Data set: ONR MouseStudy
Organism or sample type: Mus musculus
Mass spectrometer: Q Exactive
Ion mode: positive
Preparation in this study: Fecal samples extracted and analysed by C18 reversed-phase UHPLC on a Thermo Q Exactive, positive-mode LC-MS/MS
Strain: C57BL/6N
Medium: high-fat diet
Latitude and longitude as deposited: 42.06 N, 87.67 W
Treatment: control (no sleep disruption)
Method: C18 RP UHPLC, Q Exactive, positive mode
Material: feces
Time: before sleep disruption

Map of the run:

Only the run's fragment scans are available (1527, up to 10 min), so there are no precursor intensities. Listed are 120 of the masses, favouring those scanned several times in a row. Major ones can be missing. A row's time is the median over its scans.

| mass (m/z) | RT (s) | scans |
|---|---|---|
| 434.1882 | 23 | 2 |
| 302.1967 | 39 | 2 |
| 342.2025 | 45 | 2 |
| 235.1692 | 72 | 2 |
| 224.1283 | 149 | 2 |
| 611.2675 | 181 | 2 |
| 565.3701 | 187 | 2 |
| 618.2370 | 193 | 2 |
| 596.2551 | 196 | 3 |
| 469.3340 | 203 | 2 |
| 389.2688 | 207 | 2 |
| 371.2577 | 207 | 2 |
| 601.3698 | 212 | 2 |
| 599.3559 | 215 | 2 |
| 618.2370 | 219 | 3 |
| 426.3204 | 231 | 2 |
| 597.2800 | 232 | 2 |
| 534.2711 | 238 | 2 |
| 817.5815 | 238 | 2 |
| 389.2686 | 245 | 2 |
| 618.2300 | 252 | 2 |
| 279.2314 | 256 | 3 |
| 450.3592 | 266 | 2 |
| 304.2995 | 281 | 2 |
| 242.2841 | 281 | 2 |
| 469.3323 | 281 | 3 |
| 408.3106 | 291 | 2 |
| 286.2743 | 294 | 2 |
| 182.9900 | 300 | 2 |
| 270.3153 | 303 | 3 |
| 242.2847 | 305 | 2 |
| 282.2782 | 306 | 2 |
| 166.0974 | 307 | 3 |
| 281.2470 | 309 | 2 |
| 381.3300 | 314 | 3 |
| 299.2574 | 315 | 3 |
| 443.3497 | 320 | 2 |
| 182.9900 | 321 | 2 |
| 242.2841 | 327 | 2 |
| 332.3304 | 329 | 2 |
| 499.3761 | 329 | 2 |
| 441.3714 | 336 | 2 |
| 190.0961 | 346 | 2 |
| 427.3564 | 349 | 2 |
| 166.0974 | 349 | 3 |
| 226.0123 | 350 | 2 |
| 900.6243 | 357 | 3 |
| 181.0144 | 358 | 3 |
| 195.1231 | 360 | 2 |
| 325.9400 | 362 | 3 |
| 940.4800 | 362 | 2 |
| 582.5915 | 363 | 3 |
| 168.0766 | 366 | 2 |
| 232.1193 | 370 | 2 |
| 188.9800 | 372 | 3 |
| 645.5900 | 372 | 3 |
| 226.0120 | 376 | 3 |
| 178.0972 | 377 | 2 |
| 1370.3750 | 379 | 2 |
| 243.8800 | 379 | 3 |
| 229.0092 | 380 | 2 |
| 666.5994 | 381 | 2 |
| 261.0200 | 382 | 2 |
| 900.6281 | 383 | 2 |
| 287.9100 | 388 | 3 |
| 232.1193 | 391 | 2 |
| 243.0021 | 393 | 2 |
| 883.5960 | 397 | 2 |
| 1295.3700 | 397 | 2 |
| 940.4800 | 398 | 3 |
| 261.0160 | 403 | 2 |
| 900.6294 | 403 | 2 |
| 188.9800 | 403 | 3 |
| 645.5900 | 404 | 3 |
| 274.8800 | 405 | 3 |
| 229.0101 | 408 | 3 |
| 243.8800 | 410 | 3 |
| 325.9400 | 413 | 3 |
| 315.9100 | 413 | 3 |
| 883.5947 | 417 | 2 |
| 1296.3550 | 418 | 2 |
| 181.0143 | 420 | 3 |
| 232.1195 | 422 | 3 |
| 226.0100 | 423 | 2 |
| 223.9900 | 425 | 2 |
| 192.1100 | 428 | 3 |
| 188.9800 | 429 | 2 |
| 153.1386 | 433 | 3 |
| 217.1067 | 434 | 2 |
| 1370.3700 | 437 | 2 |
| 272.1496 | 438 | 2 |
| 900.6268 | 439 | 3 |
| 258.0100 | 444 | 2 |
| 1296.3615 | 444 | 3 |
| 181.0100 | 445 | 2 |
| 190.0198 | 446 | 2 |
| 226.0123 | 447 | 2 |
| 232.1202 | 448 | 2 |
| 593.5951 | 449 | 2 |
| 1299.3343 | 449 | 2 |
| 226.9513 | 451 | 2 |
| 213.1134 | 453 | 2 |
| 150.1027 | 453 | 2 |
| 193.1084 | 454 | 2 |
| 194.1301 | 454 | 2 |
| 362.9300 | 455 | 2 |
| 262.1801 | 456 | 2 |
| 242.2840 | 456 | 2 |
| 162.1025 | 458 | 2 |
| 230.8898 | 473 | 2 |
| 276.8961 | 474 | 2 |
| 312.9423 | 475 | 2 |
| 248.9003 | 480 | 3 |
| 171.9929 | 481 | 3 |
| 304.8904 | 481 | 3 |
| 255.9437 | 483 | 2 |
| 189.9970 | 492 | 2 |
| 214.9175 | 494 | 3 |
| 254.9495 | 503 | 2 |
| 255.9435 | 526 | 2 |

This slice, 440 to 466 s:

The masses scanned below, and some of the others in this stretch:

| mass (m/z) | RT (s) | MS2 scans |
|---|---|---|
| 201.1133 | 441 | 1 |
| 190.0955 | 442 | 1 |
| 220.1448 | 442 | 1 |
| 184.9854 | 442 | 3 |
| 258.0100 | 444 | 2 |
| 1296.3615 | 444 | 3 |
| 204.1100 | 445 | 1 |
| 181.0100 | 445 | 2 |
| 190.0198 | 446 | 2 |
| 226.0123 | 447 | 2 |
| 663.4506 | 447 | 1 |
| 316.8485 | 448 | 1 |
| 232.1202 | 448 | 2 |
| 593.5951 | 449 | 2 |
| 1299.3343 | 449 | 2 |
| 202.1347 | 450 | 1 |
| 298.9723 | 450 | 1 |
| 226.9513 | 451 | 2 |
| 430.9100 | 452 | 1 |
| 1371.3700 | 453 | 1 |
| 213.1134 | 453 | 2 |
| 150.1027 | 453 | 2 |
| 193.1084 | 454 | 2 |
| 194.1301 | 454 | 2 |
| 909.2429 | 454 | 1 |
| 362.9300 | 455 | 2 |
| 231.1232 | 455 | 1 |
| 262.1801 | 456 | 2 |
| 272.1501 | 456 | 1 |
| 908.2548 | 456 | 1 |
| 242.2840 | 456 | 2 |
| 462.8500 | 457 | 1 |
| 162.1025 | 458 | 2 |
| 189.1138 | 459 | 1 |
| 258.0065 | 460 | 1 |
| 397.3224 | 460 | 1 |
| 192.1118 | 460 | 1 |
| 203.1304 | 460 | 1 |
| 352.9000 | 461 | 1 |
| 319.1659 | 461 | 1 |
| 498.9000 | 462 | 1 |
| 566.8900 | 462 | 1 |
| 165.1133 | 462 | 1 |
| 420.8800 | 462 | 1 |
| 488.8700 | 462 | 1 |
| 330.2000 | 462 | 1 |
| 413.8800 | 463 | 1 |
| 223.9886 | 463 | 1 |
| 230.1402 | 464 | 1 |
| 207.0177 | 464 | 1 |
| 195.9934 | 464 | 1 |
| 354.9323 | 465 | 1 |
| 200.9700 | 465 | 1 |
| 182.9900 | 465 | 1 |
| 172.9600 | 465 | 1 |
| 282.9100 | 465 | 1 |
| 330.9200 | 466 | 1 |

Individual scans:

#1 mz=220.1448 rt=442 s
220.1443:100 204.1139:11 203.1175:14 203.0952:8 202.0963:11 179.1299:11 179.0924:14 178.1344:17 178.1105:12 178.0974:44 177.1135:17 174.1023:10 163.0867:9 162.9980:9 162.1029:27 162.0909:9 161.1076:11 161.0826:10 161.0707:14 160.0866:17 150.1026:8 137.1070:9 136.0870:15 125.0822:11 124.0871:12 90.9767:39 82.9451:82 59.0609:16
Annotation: Tentative composition C12H18N3O+. The call may need more than this one scan.
Peak formulas, by exact mass:
- 220.1443 C12H18N3O+ precursor
- 204.1139 C11H14N3O+ (CH4 lost)
- 203.1175 C12H15N2O+ (NH3 lost)
- 179.1299 C11H17NO+•
- 178.1344 C10H16N3+ (C2H2O lost)
- 178.1105 C10H14N2O+•
- 178.0974 C9H12N3O+ (C3H6 lost)
- 174.1023 C10H12N3+ (C2H6O lost)
- 163.0867 C9H11N2O+ (C3H7N lost)
- 162.1029 C9H12N3+ (C3H6O lost)
- 162.0909 C10H12NO+ (C2H6N2 lost)
- 161.1076 C10H13N2+ (C2H5NO lost)
- 161.0826 C10H11NO+•
- 161.0707 C9H9N2O+ (C3H9N lost)
- 160.0866 C9H10N3+ (C3H8O lost)
- 150.1026 C8H12N3+ (C4H6O lost)
- 137.1070 C8H13N2+ (C4H5NO lost)
- 136.0870 C7H10N3+ (C5H8O lost)
- 124.0871 C6H10N3+ (C6H8O lost)
- 59.0609 C2H7N2+

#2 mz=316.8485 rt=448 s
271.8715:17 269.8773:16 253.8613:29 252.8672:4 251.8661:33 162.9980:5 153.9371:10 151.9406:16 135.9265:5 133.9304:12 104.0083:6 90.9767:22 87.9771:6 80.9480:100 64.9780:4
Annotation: Reads as inorganic or metal-containing ion.

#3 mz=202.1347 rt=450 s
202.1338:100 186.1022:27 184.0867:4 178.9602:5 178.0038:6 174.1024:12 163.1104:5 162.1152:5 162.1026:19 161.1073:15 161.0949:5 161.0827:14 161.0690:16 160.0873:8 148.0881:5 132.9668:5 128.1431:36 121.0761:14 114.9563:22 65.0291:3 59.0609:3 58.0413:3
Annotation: Tentative composition C12H16N3+.

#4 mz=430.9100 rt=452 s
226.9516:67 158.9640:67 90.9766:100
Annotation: Reads as salt cluster ion.

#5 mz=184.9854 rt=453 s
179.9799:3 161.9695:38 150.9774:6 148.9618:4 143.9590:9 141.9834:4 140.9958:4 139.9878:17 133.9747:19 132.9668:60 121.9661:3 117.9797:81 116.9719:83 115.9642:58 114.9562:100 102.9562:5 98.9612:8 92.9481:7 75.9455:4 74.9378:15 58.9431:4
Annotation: Reads as inorganic or metal-containing ion.

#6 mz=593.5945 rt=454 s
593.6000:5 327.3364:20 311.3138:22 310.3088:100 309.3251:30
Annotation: [M+H]+ of C38H76N2O2; probably CCCCCCCCCCCCCCCCCC(=O)NCCNC(=O)CCCCCCCCCCCCCCCCC or a near isomer.
Peak formulas, by exact mass:
- 593.6000 C38H77N2O2+ precursor
- 327.3364 C20H43N2O+
- 310.3088 C20H40NO+
- 309.3251 C20H41N2+

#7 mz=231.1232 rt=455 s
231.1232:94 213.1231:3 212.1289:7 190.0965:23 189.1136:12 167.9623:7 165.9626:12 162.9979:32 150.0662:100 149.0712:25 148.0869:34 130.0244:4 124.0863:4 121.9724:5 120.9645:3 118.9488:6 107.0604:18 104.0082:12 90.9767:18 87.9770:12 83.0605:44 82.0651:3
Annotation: The ion is C12H15N4O+. A better scan would help confirm this.
Peak formulas, by exact mass:
- 231.1232 C12H15N4O+ precursor
- 190.0965 C10H12N3O+ (C2H3N lost)
- 189.1136 C10H13N4+ (C2H2O lost)
- 150.0662 C7H8N3O+ (C5H7N lost)
- 149.0712 C8H9N2O+ (C4H6N2 lost)
- 148.0869 C8H10N3+ (C4H5NO lost)
- 124.0863 C6H10N3+
- 107.0604 C6H7N2+
- 83.0605 C4H7N2+

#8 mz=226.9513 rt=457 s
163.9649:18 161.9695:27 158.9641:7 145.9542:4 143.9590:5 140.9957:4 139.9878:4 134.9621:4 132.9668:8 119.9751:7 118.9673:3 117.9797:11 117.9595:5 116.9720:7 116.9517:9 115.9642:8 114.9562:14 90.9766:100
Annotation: Reads as salt cluster ion.

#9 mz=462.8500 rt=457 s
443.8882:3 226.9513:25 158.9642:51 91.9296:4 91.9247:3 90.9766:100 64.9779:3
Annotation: Reads as salt cluster ion (C4H8O10Cl2Na6K+).

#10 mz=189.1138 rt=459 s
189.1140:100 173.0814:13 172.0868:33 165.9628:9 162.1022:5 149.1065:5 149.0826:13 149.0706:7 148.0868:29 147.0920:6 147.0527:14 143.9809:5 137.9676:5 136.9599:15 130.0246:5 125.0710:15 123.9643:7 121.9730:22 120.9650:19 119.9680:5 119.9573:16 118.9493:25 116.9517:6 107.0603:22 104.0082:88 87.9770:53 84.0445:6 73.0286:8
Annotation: Tentative composition C10H13N4+.

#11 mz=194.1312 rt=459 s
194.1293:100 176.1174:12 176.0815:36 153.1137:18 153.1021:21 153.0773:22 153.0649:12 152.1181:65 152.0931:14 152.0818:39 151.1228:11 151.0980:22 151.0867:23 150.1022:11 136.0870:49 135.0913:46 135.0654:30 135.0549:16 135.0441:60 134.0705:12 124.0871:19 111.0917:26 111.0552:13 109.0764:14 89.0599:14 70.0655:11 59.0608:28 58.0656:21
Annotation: Fragments with one fitting formula: 59.0608 C2H7N2+, 58.0656 C3H8N+.

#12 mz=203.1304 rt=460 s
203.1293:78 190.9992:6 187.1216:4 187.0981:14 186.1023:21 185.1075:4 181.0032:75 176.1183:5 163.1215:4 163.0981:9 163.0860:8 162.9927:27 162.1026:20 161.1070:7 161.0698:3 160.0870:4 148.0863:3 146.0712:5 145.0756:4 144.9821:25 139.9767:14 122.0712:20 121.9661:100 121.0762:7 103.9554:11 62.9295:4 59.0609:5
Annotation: Tentative composition C11H15N4+. Much of the strong signal is not assigned to this ion.

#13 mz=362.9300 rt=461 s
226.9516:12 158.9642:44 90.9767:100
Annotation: Reads as salt cluster ion.

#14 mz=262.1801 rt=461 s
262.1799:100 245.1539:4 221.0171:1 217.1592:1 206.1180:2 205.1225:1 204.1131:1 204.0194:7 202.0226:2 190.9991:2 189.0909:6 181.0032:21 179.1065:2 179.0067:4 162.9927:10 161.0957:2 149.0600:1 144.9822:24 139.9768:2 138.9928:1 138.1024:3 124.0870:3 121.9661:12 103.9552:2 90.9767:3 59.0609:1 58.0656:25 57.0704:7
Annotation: The ion is C16H24NO2+. A better scan would help confirm this.

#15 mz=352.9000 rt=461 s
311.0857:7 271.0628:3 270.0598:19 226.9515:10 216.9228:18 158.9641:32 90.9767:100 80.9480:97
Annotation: Reads as inorganic or metal-containing ion.

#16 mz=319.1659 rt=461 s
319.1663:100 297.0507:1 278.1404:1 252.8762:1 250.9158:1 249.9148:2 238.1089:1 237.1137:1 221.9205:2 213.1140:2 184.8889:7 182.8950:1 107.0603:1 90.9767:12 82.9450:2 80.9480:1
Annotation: Tentative composition C18H19N6+. This ion alone may not settle the call.

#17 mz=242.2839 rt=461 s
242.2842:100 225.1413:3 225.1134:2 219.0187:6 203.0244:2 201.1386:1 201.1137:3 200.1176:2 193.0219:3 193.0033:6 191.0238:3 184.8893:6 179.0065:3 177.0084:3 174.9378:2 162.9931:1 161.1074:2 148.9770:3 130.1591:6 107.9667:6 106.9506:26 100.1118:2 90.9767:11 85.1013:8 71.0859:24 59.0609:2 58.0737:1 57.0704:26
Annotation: The ion is C16H36N+.

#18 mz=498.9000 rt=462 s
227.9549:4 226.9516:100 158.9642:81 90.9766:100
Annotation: Reads as salt cluster ion.

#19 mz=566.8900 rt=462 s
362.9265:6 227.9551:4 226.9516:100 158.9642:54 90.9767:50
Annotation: Reads as salt cluster ion.

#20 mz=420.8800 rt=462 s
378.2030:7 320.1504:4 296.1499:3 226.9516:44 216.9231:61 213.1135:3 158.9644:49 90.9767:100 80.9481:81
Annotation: Reads as inorganic or metal-containing ion.

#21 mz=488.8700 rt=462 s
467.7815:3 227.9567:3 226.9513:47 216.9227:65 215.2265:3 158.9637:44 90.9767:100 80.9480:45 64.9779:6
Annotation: Reads as inorganic or metal-containing ion.

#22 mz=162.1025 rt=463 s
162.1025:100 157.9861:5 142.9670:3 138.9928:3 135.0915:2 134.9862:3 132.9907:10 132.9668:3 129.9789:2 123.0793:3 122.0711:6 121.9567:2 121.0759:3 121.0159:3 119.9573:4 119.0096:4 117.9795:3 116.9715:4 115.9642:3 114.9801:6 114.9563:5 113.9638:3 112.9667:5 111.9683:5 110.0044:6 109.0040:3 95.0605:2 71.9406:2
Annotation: The ion is C9H12N3+. A better scan would help confirm this.

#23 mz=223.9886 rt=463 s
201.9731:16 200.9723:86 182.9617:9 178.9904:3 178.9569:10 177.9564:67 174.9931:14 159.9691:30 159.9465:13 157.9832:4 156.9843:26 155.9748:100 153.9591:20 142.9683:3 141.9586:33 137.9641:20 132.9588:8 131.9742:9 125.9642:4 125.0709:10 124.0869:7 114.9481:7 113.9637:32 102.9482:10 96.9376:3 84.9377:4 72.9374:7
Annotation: Reads as inorganic or metal-containing ion.

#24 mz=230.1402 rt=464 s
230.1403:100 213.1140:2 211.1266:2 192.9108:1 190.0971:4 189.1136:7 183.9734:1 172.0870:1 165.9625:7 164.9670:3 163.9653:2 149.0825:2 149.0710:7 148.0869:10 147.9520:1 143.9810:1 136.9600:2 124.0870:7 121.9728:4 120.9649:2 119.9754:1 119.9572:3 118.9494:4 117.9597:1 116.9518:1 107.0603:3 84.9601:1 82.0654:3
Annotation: The ion is C12H16N5+.

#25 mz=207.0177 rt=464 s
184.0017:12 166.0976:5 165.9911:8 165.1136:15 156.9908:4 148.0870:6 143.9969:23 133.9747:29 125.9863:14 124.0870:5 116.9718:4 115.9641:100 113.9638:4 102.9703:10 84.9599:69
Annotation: Reads as inorganic or metal-containing ion.

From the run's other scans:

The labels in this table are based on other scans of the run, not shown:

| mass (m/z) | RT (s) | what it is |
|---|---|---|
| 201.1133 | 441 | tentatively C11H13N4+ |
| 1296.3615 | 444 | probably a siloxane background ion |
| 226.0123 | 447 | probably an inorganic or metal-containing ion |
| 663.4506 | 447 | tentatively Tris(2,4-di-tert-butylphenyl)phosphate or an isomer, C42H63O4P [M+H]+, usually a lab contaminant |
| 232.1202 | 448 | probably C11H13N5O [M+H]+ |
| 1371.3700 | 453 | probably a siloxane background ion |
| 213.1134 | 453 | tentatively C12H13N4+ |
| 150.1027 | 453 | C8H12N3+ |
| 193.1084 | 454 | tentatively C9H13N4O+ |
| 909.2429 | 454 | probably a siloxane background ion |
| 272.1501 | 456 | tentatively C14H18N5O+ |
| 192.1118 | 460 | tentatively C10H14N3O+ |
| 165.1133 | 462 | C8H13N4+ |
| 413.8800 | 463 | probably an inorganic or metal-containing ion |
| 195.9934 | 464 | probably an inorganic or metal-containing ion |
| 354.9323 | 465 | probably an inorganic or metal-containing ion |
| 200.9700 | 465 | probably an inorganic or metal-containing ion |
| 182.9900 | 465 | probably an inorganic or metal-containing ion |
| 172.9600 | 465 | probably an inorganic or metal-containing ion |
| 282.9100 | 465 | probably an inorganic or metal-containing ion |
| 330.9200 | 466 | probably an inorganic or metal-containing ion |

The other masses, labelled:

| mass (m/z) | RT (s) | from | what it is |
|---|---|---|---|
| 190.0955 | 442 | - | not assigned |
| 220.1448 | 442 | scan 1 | tentatively C12H18N3O+ |
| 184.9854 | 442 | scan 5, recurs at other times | probably an inorganic or metal-containing ion (perhaps background, or a peak's tail) |
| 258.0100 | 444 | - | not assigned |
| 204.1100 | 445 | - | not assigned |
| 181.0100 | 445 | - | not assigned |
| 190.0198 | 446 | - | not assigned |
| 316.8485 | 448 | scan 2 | probably an inorganic or metal-containing ion |
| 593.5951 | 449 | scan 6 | likely CCCCCCCCCCCCCCCCCC(=O)NCCNC(=O)CCCCCCCCCCCCCCCCC or an isomer, C38H76N2O2 [M+H]+, usually a lab contaminant |
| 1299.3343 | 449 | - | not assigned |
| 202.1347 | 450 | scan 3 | tentatively C12H16N3+ |
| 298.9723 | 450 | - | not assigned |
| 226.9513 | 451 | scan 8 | probably a salt cluster ion |
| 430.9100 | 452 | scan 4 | probably a salt cluster ion |
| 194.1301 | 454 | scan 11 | not assigned |
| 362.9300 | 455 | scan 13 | probably a salt cluster ion |
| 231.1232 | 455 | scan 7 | probably C12H15N4O+ |
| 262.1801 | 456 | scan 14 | probably C16H24NO2+ |
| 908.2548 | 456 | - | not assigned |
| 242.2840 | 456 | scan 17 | probably C16H36N+ |
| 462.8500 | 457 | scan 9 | probably a salt cluster ion |
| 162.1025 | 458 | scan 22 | probably C9H12N3+ |
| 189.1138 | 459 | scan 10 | tentatively C10H13N4+ |
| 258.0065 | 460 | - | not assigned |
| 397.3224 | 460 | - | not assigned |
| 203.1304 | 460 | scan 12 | tentatively C11H15N4+ (the spectrum may be mixed) |
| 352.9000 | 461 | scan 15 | probably an inorganic or metal-containing ion |
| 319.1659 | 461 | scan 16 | tentatively C18H19N6+ |
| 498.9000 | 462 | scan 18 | probably a salt cluster ion |
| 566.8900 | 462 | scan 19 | probably a salt cluster ion |
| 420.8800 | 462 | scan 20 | probably an inorganic or metal-containing ion |
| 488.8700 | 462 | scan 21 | probably an inorganic or metal-containing ion |
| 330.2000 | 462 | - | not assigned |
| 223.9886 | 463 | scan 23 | probably an inorganic or metal-containing ion |
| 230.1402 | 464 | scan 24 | probably C12H16N5+ |
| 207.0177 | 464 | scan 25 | probably an inorganic or metal-containing ion |